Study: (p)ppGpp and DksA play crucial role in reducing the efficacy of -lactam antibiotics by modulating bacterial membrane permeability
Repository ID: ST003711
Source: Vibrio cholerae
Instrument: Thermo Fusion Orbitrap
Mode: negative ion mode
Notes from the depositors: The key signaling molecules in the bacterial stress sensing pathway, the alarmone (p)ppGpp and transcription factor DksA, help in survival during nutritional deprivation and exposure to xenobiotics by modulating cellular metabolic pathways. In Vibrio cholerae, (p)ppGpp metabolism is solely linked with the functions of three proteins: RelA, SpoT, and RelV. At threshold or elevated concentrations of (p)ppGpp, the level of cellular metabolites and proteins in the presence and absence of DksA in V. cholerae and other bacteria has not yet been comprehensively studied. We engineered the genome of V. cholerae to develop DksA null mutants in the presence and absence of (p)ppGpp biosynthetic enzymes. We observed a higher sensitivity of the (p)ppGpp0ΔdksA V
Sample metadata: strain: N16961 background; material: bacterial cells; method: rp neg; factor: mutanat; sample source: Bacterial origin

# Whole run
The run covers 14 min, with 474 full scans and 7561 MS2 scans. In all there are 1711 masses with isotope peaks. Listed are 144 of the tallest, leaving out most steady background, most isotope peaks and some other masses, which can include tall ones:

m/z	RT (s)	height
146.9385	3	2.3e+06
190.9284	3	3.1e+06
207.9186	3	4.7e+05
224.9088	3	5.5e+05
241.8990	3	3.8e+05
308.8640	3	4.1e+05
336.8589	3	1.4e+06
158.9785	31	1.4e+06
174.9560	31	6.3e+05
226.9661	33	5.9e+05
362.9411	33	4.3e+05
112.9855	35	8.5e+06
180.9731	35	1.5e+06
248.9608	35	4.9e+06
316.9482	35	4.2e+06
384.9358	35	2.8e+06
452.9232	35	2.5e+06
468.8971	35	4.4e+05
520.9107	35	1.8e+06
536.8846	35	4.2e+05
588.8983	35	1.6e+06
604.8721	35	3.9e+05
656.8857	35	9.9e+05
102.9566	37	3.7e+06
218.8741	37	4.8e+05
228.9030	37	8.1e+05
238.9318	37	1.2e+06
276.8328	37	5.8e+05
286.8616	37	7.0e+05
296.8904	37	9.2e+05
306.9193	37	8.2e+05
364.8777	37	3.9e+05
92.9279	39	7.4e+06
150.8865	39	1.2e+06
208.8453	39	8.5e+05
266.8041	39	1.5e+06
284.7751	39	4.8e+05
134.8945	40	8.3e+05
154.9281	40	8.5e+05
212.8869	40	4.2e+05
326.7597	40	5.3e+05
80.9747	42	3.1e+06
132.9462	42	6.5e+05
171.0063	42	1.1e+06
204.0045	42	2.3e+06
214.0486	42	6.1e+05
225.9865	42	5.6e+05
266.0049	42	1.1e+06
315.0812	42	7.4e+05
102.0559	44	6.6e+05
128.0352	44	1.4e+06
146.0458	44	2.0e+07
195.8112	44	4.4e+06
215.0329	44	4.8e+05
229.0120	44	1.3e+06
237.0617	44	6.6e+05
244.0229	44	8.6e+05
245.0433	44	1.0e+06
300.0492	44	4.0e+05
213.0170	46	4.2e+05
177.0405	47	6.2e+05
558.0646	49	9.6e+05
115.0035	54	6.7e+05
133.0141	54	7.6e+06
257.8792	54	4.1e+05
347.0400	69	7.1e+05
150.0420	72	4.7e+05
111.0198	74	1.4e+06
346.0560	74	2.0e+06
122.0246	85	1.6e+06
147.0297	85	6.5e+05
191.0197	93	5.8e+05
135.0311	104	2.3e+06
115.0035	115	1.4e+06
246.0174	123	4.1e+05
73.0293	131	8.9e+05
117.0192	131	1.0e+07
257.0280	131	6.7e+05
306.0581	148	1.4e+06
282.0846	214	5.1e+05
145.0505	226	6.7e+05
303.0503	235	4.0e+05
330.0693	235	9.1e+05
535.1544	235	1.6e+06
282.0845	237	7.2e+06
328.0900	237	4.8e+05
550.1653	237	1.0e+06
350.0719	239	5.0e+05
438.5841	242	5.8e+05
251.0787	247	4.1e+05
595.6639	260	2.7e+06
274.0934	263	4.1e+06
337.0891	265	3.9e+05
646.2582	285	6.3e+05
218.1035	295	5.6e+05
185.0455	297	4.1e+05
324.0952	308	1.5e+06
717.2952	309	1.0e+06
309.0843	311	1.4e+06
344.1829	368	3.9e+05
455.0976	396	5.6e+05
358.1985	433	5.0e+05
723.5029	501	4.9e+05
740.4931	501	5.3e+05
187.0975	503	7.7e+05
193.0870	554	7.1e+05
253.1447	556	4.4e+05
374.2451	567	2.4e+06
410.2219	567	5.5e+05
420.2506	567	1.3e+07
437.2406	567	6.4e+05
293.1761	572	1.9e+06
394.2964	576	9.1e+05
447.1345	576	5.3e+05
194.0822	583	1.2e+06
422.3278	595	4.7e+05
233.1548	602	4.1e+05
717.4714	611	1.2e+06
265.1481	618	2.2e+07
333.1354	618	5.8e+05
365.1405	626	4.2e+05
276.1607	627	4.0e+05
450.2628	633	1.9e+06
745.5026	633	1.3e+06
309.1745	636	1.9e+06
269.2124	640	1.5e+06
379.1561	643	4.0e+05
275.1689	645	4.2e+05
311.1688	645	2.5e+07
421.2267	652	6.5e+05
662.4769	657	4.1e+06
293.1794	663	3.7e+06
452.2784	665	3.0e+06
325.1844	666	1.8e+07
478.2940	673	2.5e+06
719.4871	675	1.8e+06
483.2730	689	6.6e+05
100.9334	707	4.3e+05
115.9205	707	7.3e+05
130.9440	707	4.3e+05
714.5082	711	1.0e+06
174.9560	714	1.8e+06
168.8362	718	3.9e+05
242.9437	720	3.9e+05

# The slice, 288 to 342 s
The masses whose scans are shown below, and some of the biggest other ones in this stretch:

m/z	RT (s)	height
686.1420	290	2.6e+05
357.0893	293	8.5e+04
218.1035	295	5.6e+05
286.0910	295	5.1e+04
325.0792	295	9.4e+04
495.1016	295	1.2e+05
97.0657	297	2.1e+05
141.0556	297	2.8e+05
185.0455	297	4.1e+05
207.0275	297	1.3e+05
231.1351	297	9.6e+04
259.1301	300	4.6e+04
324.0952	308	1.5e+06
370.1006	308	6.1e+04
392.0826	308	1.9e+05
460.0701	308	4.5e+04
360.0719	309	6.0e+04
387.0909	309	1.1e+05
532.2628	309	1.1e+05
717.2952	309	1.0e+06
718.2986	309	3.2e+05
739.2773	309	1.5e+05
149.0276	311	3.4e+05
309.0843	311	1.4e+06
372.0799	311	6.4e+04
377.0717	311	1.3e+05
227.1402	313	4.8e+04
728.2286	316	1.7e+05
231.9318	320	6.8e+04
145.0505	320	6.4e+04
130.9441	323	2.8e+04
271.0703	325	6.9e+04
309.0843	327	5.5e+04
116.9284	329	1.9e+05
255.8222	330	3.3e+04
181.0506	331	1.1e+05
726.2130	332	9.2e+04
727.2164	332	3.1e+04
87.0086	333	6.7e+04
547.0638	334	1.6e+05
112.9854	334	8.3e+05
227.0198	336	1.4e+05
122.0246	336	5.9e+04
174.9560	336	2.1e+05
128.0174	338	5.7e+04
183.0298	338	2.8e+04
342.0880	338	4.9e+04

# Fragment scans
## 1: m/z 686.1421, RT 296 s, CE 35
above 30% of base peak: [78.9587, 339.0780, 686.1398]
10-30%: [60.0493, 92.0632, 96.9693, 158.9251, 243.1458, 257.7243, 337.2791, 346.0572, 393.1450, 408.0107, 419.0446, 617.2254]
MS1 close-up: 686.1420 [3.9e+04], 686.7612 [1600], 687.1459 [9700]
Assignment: Assigned product ions: 96.9693 H2O4P-, 78.9587 O3P-. Level 3: C21H35N7O13P2S | [M-H]- | 3'-Dephosphocoenzyme A or isomer | CC(C)(COP(=O)(O)OP(=O)(O)OCC1OC(n2cnc3c(N)ncnc32)C(O)C1O)C(O)C(=O)NCCC(=O)NCCS. (Purine nucleotides)

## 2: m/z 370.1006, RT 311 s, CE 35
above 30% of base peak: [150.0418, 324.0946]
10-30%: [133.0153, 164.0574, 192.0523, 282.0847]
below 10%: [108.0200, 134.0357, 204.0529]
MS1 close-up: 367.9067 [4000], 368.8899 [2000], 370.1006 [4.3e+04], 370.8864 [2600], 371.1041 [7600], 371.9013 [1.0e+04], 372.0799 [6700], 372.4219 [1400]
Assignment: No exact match. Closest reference: 2'-Deoxyguanosine, N=c1nc(O)c2ncn(C3CC(O)C(CO)O3)c2[nH]1 ([M+HCOO]- 312.0950), shifted by +58.0055 (+C2H2O2). Ion C13H16N5O8-, neutral C12H15N5O6. The scaffold is a hypothesis.

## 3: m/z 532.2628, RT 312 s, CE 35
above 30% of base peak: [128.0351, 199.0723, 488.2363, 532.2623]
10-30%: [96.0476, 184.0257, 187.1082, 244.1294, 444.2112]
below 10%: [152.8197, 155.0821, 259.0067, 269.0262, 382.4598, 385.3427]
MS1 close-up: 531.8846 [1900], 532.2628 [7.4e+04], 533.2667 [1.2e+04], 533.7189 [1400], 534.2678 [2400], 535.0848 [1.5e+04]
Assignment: Peaks explained: 488.2363 C20H34N5O9-, 244.1294 C10H18N3O4-, 199.0723 C8H11N2O4-, 187.1082 C8H15N2O3-, 155.0821 C7H11N2O2-, 128.0351 C5H6NO3-. C22H38N5O10-; most likely C22H39N5O10 as [M-H]-. No structure assigned.

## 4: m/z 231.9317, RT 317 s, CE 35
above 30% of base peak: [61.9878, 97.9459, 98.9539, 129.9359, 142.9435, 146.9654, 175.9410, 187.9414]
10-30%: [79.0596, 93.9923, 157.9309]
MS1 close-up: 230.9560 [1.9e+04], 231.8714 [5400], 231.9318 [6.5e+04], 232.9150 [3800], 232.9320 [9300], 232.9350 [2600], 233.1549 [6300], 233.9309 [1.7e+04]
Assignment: Reads as inorganic or metal-containing ion.

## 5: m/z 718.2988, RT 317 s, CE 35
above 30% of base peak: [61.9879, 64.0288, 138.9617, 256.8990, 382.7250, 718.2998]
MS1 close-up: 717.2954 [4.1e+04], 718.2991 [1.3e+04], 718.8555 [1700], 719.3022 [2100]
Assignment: Ion formula C29H45N6O15-; adduct and structure open. What was isolated is the M+1 isotope of that ion.

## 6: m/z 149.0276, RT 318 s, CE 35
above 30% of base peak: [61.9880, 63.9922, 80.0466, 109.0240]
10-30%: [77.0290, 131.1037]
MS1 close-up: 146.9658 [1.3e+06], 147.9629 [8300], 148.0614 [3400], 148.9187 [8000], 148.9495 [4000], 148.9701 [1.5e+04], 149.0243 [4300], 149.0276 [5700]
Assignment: Tentative composition C5H9O3S-. This scan alone may not settle the call. Much of the strong signal is not assigned to this ion. The spectrum may be mixed.

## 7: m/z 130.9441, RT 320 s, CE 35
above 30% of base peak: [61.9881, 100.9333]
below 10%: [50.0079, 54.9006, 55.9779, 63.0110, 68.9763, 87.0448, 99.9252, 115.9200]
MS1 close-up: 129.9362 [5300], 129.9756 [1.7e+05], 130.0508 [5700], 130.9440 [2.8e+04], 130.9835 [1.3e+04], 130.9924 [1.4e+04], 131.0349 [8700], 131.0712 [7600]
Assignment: Reads as inorganic or metal-containing ion. The spectrum may be mixed.

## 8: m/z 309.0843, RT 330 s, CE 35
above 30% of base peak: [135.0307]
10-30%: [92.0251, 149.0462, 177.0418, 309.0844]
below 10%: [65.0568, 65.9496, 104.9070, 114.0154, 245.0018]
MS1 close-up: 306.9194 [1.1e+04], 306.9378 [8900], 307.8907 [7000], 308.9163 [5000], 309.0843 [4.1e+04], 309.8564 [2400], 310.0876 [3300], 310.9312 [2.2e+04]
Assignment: Fragments: 177.0418 C7H5N4O2-, 135.0307 C5H3N4O-, 92.0251 C4H2N3-. C12H13N4O6-; most likely C12H14N4O6 as [M-H]-. No structure assigned.

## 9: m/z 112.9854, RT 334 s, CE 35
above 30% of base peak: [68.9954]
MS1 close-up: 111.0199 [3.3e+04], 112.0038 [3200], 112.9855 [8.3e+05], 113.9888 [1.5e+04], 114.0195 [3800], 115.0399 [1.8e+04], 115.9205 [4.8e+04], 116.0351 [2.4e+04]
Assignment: Neutral losses: CO2 to 68.9954. Tentatively Trifluoroacetic acid, O=C(O)C(F)(F)F (C2HF3O2, [M-H]-).
Candidates for C2HF3O2 [M-H]-, with the chance of each:
- Trifluoroacetic acid, O=C(O)C(F)(F)F (0.65)
- not listed (0.35)

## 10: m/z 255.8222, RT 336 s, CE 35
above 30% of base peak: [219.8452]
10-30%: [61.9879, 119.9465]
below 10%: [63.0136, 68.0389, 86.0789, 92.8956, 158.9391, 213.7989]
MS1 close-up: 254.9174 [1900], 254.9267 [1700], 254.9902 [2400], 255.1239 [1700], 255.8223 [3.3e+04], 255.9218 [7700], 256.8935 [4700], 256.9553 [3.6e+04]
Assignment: Reads as inorganic or metal-containing ion. This scan alone may not settle the call.

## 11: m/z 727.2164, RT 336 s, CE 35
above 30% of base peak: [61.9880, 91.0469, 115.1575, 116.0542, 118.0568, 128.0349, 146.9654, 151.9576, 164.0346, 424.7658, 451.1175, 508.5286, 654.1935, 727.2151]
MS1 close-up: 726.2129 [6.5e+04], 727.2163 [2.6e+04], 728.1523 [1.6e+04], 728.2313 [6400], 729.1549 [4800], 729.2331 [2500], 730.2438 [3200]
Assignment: Ion formula C30H32N9O13-; adduct and structure open. What was isolated is the M+1 isotope of that ion.

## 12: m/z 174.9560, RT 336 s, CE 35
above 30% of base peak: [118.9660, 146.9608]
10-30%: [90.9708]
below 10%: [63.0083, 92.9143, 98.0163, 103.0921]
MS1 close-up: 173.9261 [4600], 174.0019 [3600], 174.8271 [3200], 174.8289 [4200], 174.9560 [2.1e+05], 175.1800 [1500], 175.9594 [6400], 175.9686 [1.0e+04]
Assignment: Likely calcium adduct ion: CaC3H3O6-.

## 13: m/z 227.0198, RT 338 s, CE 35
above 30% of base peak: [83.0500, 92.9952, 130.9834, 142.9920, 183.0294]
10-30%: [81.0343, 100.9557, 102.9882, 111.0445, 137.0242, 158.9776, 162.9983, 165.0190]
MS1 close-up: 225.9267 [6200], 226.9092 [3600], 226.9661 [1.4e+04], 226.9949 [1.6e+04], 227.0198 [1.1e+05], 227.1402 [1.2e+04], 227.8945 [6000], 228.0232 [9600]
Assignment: Neutral losses: CO2 to 183.0294. Assigned product ions: 183.0294 C8H7O5-, 165.0190 C8H5O4-, 111.0445 C6H7O2-, 81.0343 C5H5O-. C9H7O7-; most likely C9H8O7 as [M-H]-. No structure assigned.

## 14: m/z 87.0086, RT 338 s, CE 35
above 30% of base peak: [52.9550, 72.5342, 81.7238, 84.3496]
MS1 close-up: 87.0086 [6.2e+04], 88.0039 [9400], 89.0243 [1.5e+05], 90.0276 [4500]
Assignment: Ion formula C3H3O3-; adduct and structure open. May be an in-source fragment. Much of the strong signal is not assigned to this ion.

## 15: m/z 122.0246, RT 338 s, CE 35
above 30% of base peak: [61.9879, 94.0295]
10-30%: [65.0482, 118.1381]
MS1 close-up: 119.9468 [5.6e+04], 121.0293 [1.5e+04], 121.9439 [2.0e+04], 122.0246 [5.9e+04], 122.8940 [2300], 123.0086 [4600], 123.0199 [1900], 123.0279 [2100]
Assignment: Neutral losses: CO to 94.0295. Tentative composition C6H4NO2-. This scan alone may not settle the call. Much of the strong signal is not assigned to this ion.

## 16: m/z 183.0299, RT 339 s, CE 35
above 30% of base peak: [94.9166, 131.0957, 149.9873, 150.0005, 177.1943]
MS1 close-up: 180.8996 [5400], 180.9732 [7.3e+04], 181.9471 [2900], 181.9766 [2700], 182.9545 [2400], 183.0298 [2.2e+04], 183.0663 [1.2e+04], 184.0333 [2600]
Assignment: Elutes with scan 13, which has this ion among its fragments, so it may be a piece formed before the scan. From this scan alone: Tentative composition C8H7O5-. Much of the strong signal is not assigned to this ion.

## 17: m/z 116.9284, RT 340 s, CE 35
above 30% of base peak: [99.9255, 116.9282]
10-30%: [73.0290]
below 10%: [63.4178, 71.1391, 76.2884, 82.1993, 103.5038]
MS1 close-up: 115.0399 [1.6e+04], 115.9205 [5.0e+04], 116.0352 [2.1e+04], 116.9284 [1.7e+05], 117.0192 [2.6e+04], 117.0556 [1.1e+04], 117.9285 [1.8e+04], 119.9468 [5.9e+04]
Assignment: Reads as inorganic or metal-containing ion. This scan alone may not settle the call.

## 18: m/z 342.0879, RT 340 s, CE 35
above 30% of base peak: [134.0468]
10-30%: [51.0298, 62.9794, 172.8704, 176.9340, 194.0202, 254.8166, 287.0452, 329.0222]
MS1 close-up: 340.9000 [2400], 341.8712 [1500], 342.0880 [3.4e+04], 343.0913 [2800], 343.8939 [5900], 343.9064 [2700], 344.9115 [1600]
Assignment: Fragments: 287.0452 C9H11N4O5S-, 194.0202 C7H4N3O4-, 134.0468 C5H4N5-. Tentatively 5'-methylthioadenosine, CSCC1OC(n2cnc3c(N)ncnc32)C(O)C1O or a related isomer (C11H15N5O3S, [M+HCOO]-).
Candidates for C11H15N5O3S [M+HCOO]-, with the chance of each:
- 5'-methylthioadenosine, CSCC1OC(n2cnc3c(N)ncnc32)C(O)C1O (0.47)
- not listed (0.53)

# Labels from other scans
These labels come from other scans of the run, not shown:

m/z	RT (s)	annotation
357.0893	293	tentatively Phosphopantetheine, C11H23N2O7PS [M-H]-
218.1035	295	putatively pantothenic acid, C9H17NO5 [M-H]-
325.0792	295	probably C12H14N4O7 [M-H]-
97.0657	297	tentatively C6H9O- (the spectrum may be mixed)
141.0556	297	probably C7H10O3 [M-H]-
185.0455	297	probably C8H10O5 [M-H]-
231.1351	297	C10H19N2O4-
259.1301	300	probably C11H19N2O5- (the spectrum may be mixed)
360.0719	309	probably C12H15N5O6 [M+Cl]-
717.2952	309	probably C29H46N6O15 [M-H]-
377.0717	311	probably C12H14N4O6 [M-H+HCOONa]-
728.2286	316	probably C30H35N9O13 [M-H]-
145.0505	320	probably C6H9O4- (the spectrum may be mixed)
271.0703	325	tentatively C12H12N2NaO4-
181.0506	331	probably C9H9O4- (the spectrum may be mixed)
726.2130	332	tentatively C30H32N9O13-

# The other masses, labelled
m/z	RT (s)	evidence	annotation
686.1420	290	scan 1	tentatively 3'-Dephosphocoenzyme A or an isomer, C21H35N7O13P2S [M-H]-
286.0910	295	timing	probably [M-H+HCOONa]- of the molecule that gives 218.1035 (putatively pantothenic acid)
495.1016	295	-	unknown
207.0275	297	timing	probably [M+Na-2H]- of the molecule that gives 185.0455 (C8H10O5)
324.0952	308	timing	probably [M-H]- of the molecule that gives 370.1006 (C12H15N5O6)
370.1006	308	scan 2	probably C12H15N5O6 [M+HCOO]-
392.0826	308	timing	probably [M-H+HCOONa]- of the molecule that gives 370.1006 (C12H15N5O6)
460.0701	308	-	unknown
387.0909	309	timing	probably [M+NO3]- of the molecule that gives 360.0719 (C12H15N5O6)
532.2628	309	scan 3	probably C22H39N5O10 [M-H]-
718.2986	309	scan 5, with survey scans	probably an isotope peak of 717.2952
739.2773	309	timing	probably [M+Na-2H]- of the molecule that gives 717.2952 (C29H46N6O15)
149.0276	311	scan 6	tentatively C5H9O3S- (the spectrum may be mixed)
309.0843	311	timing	probably [M-H]- of the molecule that gives 377.0717 (C12H14N4O6)
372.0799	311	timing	probably [M+NO3]- of the molecule that gives 377.0717 (C12H14N4O6)
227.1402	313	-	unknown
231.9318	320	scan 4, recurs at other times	probably an inorganic or metal-containing ion (perhaps background, or a peak's tail)
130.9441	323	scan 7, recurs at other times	probably an inorganic or metal-containing ion (perhaps background, or a peak's tail)
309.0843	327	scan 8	probably C12H14N4O6 [M-H]-
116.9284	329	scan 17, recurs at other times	probably an inorganic or metal-containing ion (perhaps background, or a peak's tail)
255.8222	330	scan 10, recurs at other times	probably an inorganic or metal-containing ion (perhaps background, or a peak's tail)
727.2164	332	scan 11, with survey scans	probably an isotope peak of 726.2130
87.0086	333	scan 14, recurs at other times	probably C3H3O3- (the spectrum may be mixed) (perhaps background, or a peak's tail)
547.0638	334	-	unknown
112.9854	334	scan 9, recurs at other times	tentatively Trifluoroacetic acid, C2HF3O2 [M-H]-, usually a lab contaminant (perhaps background, or a peak's tail)
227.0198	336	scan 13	probably C9H8O7 [M-H]-
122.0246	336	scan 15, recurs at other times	tentatively C6H4NO2- (the spectrum may be mixed) (perhaps background, or a peak's tail)
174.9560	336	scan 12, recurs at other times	probably a calcium adduct ion (perhaps background, or a peak's tail)
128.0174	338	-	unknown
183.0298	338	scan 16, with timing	C8H7O5-, probably an in-source fragment of the molecule that gives 227.0198 (C9H8O7)
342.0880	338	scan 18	tentatively 5'-methylthioadenosine or an isomer, C11H15N5O3S [M+HCOO]-

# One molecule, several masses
- At 295 s, 2 masses probably come from one molecule, putatively pantothenic acid (C9H17NO5): 218.1035 [M-H]- and 286.0910 [M-H+HCOONa]-.
- At 297 s, 2 masses probably come from one molecule, C8H10O5: 185.0455 [M-H]- and 207.0275 [M+Na-2H]-.
- At 308 s, 3 masses probably come from one molecule, C12H15N5O6: 370.1006 [M+HCOO]-, 324.0952 [M-H]- and 392.0826 [M-H+HCOONa]-.
- At 309 s, 2 masses probably come from one molecule, C29H46N6O15: 717.2952 [M-H]- and 739.2773 [M+Na-2H]-.
- At 309 s, 2 masses probably come from one molecule, C12H15N5O6: 360.0719 [M+Cl]- and 387.0909 [M+NO3]-.
- At 311 s, 3 masses probably come from one molecule, C12H14N4O6: 377.0717 [M-H+HCOONa]-, 309.0843 [M-H]- and 372.0799 [M+NO3]-.
- At 336 s, 2 masses probably come from one molecule, C9H8O7: 227.0198 [M-H]- and 183.0298 fragment.